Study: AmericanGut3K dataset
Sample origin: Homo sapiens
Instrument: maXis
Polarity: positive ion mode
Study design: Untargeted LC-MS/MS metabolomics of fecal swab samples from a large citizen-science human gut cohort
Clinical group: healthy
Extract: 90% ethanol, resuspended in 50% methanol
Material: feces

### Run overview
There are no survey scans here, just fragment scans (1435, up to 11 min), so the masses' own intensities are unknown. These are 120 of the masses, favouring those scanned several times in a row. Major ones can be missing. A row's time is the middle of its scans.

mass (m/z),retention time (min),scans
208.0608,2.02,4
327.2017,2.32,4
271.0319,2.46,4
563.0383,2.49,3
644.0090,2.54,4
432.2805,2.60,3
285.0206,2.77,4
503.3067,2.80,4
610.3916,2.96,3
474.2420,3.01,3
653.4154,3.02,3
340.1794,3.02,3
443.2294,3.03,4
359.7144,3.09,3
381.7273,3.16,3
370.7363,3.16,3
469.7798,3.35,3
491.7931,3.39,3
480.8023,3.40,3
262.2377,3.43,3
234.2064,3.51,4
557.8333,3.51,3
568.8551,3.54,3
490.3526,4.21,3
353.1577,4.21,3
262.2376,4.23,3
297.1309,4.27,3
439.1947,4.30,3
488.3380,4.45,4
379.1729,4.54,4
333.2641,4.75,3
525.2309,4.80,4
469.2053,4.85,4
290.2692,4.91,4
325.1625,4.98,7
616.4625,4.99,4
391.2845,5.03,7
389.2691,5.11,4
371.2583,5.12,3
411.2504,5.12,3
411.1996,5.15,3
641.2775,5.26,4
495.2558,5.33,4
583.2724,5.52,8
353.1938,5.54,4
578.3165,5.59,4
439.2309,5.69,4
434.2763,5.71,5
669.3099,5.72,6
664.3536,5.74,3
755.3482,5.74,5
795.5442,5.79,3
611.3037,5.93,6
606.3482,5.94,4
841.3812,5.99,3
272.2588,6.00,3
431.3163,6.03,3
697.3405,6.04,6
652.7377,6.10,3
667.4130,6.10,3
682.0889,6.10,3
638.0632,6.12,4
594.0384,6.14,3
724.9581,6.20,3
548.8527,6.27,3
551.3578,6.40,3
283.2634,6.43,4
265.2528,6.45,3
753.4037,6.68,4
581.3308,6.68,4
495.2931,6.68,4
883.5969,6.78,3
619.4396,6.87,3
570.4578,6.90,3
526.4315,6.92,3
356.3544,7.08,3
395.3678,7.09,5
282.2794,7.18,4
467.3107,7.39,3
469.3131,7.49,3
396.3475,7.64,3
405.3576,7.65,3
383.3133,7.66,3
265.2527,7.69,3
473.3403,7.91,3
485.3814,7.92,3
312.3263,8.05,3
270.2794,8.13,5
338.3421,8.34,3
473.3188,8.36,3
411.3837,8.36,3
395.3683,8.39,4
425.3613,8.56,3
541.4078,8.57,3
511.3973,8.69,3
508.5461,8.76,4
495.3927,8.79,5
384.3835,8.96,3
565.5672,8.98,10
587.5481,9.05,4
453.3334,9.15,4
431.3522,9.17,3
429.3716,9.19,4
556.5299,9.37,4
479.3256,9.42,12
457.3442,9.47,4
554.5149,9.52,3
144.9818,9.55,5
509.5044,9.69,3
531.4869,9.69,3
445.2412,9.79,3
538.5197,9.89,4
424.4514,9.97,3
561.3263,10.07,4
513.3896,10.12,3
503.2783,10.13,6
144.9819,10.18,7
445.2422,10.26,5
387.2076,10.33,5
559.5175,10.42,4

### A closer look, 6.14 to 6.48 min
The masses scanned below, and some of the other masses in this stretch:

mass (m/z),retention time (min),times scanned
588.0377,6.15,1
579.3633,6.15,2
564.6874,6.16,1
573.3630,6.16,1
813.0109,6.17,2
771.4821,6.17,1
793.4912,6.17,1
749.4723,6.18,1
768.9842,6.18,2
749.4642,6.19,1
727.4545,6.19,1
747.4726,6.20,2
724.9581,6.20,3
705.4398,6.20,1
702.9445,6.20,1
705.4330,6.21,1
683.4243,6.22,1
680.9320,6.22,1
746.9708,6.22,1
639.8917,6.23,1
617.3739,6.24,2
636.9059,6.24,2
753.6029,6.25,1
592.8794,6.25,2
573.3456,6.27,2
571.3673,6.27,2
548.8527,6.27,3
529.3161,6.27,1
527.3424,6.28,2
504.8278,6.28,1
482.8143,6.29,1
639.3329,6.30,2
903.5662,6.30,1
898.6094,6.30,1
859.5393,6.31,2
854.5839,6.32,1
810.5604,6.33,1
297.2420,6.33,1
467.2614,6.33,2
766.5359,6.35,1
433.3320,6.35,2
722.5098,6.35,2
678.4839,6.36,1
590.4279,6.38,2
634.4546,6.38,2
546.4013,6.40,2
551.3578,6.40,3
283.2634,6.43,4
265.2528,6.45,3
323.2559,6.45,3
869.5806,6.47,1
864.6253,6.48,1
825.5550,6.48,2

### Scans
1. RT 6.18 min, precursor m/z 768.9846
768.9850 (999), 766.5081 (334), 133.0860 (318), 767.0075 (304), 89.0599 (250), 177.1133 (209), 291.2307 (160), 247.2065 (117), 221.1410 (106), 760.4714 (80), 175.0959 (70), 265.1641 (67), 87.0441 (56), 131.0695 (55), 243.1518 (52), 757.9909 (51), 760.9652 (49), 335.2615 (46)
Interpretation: Low-mass fragments fit 89.0599 C4H9O2+, 87.0441 C4H7O2+. Often a marker: 89.0599 (polyethylene glycol unit); isomers are possible.

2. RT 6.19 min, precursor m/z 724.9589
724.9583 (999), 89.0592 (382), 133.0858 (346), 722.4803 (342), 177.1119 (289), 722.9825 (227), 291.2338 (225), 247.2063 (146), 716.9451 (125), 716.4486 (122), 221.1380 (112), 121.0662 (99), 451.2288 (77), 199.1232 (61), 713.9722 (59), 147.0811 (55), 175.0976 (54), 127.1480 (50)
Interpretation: Low-mass fragments fit 127.1480 C9H19+, 89.0592 C4H9O2+. Often a marker: 89.0592 (polyethylene glycol unit); isomers are possible.

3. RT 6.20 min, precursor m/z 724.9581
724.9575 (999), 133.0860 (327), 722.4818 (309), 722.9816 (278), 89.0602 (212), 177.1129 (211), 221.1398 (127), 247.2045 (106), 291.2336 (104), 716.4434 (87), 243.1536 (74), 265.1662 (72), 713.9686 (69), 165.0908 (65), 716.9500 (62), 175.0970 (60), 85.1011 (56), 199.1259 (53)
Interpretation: Low-mass fragments fit 89.0602 C4H9O2+, 85.1011 C6H13+. Often a marker: 89.0602 (polyethylene glycol unit); isomers are possible.

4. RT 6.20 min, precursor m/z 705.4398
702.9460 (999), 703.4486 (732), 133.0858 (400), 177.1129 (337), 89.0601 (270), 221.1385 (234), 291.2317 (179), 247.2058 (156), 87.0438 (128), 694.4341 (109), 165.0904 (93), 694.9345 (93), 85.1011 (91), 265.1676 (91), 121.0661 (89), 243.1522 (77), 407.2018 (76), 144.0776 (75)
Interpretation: Low-mass fragments fit 89.0601 C4H9O2+, 87.0438 C4H7O2+, 85.1011 C6H13+. Often a marker: 89.0601 (polyethylene glycol unit); isomers are possible.

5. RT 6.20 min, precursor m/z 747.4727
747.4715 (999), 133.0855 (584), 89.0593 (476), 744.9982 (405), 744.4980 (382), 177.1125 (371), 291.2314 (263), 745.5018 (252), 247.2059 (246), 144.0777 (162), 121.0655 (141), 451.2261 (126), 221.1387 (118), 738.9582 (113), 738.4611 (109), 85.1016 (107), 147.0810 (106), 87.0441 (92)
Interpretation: Low-mass fragments fit 121.0655 C8H9O+, 89.0593 C4H9O2+, 87.0441 C4H7O2+, 85.1016 C6H13+. Often a marker: 89.0593 (polyethylene glycol unit); isomers are possible.

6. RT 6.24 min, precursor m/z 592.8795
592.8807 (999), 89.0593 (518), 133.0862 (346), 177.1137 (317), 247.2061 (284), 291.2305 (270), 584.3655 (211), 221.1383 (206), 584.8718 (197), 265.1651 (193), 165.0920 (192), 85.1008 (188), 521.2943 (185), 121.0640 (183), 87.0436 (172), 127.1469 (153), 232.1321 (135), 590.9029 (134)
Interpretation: Low-mass fragments fit 165.0920 C10H13O2+, 133.0862 C6H13O3+, 89.0593 C4H9O2+, 87.0436 C4H7O2+, 85.1008 C6H13+. Often a marker: 133.0862 (polyethylene glycol unit), 89.0593 (polyethylene glycol unit); isomers are possible.

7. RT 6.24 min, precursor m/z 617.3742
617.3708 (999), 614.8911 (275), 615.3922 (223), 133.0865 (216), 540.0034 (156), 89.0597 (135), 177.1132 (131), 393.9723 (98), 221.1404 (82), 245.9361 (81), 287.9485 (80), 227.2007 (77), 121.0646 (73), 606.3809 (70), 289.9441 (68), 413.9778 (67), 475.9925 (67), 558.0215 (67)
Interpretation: Low-mass fragments fit 133.0865 C6H13O3+, 89.0597 C4H9O2+. Often a marker: 133.0865 (polyethylene glycol unit), 89.0597 (polyethylene glycol unit); isomers are possible.

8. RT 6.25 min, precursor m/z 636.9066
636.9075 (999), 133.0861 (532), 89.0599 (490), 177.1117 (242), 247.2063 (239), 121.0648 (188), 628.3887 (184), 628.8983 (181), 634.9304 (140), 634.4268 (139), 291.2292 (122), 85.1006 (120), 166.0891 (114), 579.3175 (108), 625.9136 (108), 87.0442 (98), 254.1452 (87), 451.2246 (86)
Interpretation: Low-mass fragments fit 89.0599 C4H9O2+, 87.0442 C4H7O2+, 85.1006 C6H13+. Often a marker: 89.0599 (polyethylene glycol unit); isomers are possible.

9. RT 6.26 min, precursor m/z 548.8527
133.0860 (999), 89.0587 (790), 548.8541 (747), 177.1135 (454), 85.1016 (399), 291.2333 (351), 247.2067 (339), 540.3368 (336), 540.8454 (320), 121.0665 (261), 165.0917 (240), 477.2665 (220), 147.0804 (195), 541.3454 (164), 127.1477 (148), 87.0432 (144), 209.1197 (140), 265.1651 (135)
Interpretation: Low-mass fragments fit 127.1477 C9H19+, 89.0587 C4H9O2+, 87.0432 C4H7O2+, 85.1016 C6H13+. Often a marker: 89.0587 (polyethylene glycol unit); isomers are possible.

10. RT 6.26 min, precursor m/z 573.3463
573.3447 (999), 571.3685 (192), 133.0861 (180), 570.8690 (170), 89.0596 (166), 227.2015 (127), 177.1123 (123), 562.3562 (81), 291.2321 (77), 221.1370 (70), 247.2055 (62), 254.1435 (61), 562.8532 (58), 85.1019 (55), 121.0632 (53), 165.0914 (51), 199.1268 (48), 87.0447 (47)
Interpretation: Low-mass fragments fit 89.0596 C4H9O2+, 87.0447 C4H7O2+, 85.1019 C6H13+. Often a marker: 89.0596 (polyethylene glycol unit); isomers are possible.

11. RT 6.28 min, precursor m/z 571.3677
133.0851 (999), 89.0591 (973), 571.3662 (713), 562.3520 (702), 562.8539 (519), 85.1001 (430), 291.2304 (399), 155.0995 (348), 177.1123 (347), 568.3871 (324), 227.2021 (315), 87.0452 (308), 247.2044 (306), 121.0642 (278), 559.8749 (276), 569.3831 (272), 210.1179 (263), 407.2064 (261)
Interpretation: Best ion formula, uncertain: C27H55O12+. A better scan would help confirm this.

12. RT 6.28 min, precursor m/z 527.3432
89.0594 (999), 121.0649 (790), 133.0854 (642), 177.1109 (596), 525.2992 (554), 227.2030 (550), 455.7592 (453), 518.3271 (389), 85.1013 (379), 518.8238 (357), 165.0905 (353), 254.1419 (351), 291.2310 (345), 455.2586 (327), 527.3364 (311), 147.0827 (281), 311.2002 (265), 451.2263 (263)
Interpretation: Best ion formula, uncertain: C25H51O11+. A better scan would help confirm this.

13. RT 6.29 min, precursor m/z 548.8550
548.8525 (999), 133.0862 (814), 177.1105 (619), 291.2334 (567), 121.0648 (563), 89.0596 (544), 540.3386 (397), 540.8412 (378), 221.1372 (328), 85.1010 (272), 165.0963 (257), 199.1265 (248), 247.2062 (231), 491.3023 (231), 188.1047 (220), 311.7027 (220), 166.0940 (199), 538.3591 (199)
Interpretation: Low-mass fragments fit 133.0862 C6H13O3+, 89.0596 C4H9O2+, 85.1010 C6H13+. Often a marker: 133.0862 (polyethylene glycol unit), 89.0596 (polyethylene glycol unit); isomers are possible.

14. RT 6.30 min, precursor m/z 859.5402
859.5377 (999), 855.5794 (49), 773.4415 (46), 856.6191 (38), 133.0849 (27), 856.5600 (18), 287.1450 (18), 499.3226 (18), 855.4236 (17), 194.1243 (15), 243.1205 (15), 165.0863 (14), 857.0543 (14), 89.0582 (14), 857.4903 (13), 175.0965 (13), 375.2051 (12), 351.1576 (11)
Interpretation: Best ion formula, uncertain: C43H80NaO15+. A better scan would help confirm this.

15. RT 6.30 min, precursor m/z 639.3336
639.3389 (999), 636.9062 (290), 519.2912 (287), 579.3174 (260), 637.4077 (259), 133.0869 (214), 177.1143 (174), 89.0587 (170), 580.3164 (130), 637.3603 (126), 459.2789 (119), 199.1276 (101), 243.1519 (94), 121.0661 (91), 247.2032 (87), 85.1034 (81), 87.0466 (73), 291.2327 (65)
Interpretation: Best ion formula, uncertain: C31H52NaO12+. A better scan would help confirm this.

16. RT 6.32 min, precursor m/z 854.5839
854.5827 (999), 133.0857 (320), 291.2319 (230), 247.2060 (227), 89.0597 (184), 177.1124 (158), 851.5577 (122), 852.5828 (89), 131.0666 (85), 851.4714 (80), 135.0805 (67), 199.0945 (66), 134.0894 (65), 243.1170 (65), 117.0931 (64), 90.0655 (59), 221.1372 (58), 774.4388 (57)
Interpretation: Assigned product ions: 291.2319 C19H31O2+, 247.2060 C17H27O+, 133.0857 C6H13O3+, 89.0597 C4H9O2+. Likely CCCCCCCCCc1ccc(OCCOCCOCCOCCOCCOCCOCCOCCOCCOCCOCCOCCOCCOCCO)cc1 (C43H80O15, [M+NH4]+). Confidence 0.71.
Ranked candidates for C43H80O15 [M+NH4]+:
CCCCCCCCCc1ccc(OCCOCCOCCOCCOCCOCCOCCOCCOCCOCCOCCOCCOCCOCCO)cc1: 0.71
none of these: 0.29

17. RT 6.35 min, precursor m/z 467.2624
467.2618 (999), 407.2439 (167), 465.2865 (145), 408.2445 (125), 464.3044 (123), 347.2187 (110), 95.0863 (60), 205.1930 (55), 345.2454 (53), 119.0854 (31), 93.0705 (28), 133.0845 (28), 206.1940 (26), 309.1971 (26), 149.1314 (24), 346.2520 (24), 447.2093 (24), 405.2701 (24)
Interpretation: Best ion formula, uncertain: C23H40NaO8+. A better scan would help confirm this.

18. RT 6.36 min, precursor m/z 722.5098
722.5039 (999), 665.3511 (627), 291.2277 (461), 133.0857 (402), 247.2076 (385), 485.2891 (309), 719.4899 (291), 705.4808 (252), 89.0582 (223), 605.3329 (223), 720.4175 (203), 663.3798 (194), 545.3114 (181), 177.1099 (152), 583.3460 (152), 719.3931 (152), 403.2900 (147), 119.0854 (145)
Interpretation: Precursor loses NH3 to 705.4808. Composition C37H72NO12+; not identified further. A better scan would help confirm this.

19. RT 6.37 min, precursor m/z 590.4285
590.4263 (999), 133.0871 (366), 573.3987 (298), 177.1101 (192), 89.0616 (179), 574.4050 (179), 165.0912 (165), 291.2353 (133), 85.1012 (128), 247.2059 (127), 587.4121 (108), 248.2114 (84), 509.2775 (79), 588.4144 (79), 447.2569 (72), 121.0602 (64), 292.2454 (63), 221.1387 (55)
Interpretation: Composition C31H60NO9+; not identified further. A better scan would help confirm this.

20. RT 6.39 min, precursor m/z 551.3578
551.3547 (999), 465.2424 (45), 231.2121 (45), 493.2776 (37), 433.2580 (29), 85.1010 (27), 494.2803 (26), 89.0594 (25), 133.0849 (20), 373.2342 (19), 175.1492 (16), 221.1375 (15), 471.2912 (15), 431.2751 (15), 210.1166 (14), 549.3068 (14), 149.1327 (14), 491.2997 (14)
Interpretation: Likely formula C29H52O8 ([M+Na]+, ion C29H52NaO8+). Another ion of the same compound would help confirm this. Confidence 0.75.

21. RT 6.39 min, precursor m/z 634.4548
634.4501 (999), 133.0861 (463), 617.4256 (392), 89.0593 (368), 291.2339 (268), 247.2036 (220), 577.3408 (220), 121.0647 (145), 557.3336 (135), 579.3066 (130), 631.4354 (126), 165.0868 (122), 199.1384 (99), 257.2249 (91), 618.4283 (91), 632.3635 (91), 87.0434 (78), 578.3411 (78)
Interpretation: Precursor loses NH3 to 617.4256. Assigned ions: 617.4256 C33H61O10+, 133.0861 C6H13O3+, 121.0647 C8H9O+, 89.0593 C4H9O2+. [M+NH4]+ of C33H60O10; best candidate, uncertain: Nonoxynol-9, CCCCCCCCCc1ccc(OCCOCCOCCOCCOCCOCCOCCOCCOCCO)cc1.

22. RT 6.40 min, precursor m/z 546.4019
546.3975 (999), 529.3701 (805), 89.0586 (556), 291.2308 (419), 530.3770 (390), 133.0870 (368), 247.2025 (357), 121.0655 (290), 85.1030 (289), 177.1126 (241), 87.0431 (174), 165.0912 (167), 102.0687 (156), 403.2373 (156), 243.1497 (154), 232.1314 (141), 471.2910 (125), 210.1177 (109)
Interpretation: Appears at about the same time as scan 20, and the two masses fit one molecule, C29H52O8, as [M+Na]+ there and [M+NH4]+ here. So this ion is probably C29H56NO8+.
Ranked candidates for C29H52O8 [M+NH4]+:
CCCCCCC(C)(C)c1ccc(OCCOCCOCCOCCOCCOCCOCCO)cc1: 0.21
CCCCCCCCCc1ccc(OCCOCCOCCOCCOCCOCCOCCO)cc1: 0.12
none of these: 0.67

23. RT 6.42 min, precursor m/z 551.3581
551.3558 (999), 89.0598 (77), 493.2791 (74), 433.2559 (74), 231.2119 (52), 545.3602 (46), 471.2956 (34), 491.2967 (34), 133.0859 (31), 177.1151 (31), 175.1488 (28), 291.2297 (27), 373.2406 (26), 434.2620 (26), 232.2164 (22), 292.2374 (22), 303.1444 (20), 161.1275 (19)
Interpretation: Likely formula C29H52O8 ([M+Na]+, ion C29H52NaO8+). Another ion of the same compound would help confirm this. Confidence 0.72.

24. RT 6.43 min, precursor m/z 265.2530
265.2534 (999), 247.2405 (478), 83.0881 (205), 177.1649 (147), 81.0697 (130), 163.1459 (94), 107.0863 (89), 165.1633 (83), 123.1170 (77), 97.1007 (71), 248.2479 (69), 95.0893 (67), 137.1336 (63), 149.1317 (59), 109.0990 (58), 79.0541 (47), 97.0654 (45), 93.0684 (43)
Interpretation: Composition C18H33O+; not identified further. A better scan would help confirm this. Confidence 0.98.

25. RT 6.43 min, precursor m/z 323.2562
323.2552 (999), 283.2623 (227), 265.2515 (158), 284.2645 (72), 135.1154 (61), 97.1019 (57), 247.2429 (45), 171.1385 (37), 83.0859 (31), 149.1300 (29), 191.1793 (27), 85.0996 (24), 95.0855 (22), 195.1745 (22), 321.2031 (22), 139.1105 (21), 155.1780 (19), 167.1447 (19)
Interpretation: Best ion formula, uncertain: C18H36NaO3+. Confidence 0.85.

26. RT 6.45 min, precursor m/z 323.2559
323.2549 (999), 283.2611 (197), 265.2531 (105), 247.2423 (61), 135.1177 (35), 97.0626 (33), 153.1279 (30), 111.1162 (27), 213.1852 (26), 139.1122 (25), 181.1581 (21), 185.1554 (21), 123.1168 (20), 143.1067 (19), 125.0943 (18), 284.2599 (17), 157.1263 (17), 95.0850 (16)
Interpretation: Fragments: 265.2531 C18H33O+, 247.2423 C18H31+. Best ion formula, uncertain: C18H36NaO3+. Confidence 0.85.

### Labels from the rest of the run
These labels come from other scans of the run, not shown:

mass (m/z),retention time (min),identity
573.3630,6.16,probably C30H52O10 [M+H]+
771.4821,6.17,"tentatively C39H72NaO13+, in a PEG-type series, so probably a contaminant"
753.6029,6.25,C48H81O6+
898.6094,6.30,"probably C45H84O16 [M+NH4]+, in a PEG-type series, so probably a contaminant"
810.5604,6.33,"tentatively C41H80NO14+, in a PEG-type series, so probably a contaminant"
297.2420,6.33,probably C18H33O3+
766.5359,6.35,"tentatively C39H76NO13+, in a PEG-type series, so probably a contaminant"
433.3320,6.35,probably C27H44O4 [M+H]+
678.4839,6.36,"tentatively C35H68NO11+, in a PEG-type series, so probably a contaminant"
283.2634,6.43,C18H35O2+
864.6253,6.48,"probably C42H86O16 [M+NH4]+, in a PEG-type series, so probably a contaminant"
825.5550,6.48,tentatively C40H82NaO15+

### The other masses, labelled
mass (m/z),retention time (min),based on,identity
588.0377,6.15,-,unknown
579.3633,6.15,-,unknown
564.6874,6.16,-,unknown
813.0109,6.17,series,"probably an ethoxylated polymer, in a series with steps of C2H4O"
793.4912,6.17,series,"probably an ethoxylated polymer, in a series with steps of C2H4O"
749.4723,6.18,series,"probably an ethoxylated polymer, in a series with steps of C2H4O"
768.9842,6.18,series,"probably an ethoxylated polymer, in a series with steps of C2H4O"
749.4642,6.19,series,"probably an ethoxylated polymer, in a series with steps of C2H4O"
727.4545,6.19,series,"probably an ethoxylated polymer, in a series with steps of C2H4O"
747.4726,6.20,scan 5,unknown
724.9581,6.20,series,"probably an ethoxylated polymer, in a series with steps of C2H4O"
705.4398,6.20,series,"probably an ethoxylated polymer, in a series with steps of C2H4O"
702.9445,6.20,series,"probably an ethoxylated polymer, in a series with steps of C2H4O"
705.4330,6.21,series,"probably an ethoxylated polymer, in a series with steps of C2H4O"
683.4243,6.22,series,"probably an ethoxylated polymer, in a series with steps of C2H4O"
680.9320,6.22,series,"probably an ethoxylated polymer, in a series with steps of C2H4O"
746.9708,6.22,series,"probably an ethoxylated polymer, in a series with steps of C2H4O"
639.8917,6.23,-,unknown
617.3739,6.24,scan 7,unknown
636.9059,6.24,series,"probably an ethoxylated polymer, in a series with steps of C2H4O"
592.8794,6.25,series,"probably an ethoxylated polymer, in a series with steps of C2H4O"
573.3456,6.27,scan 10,unknown
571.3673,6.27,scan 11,tentatively C27H55O12+
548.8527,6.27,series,"probably an ethoxylated polymer, in a series with steps of C2H4O"
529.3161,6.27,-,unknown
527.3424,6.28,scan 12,tentatively C25H51O11+
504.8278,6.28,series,"probably an ethoxylated polymer, in a series with steps of C2H4O"
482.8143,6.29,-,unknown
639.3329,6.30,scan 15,tentatively C31H52NaO12+
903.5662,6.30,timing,"probably [M+Na]+ of the molecule that gives 898.6094 (C45H84O16), in a PEG-type series, so probably a contaminant"
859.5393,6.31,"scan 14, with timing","probably [M+Na]+ of the molecule that gives 854.5839 (C43H80O15), usually a lab contaminant"
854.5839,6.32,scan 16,"likely CCCCCCCCCc1ccc(OCCOCCOCCOCCOCCOCCOCCOCCOCCOCCOCCOCCOCCOCCO)cc1, C43H80O15 [M+NH4]+, usually a lab contaminant"
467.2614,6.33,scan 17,tentatively C23H40NaO8+
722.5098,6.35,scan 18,"probably C37H72NO12+, in a PEG-type series, so probably a contaminant"
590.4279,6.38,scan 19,"probably C31H60NO9+, in a PEG-type series, so probably a contaminant"
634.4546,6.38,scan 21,"tentatively Nonoxynol-9, C33H60O10 [M+NH4]+, usually a lab contaminant"
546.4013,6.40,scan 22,"probably C29H52O8 [M+NH4]+, in a PEG-type series, so probably a contaminant"
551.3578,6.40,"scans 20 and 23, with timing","probably [M+Na]+ of the molecule that gives 546.4013 (C29H52O8), in a PEG-type series, so probably a contaminant"
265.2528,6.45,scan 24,probably C18H33O+
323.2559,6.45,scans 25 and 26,tentatively C18H36NaO3+
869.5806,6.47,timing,"probably [M+Na]+ of the molecule that gives 864.6253 (C42H86O16), in a PEG-type series, so probably a contaminant"

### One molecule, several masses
- At 6.30 min, 2 masses probably come from one molecule, C45H84O16, in a PEG-type series, so probably a contaminant: 898.6094 [M+NH4]+ and 903.5662 [M+Na]+.
- At 6.32 min, 2 masses probably come from one molecule, likely CCCCCCCCCc1ccc(OCCOCCOCCOCCOCCOCCOCCOCCOCCOCCOCCOCCOCCOCCO)cc1 (C43H80O15), usually a lab contaminant: 854.5839 [M+NH4]+ and 859.5393 [M+Na]+.
- At 6.40 min, 2 masses probably come from one molecule, C29H52O8, in a PEG-type series, so probably a contaminant: 546.4013 [M+NH4]+ and 551.3578 [M+Na]+.
- At 6.48 min, 2 masses probably come from one molecule, C42H86O16, in a PEG-type series, so probably a contaminant: 864.6253 [M+NH4]+ and 869.5806 [M+Na]+.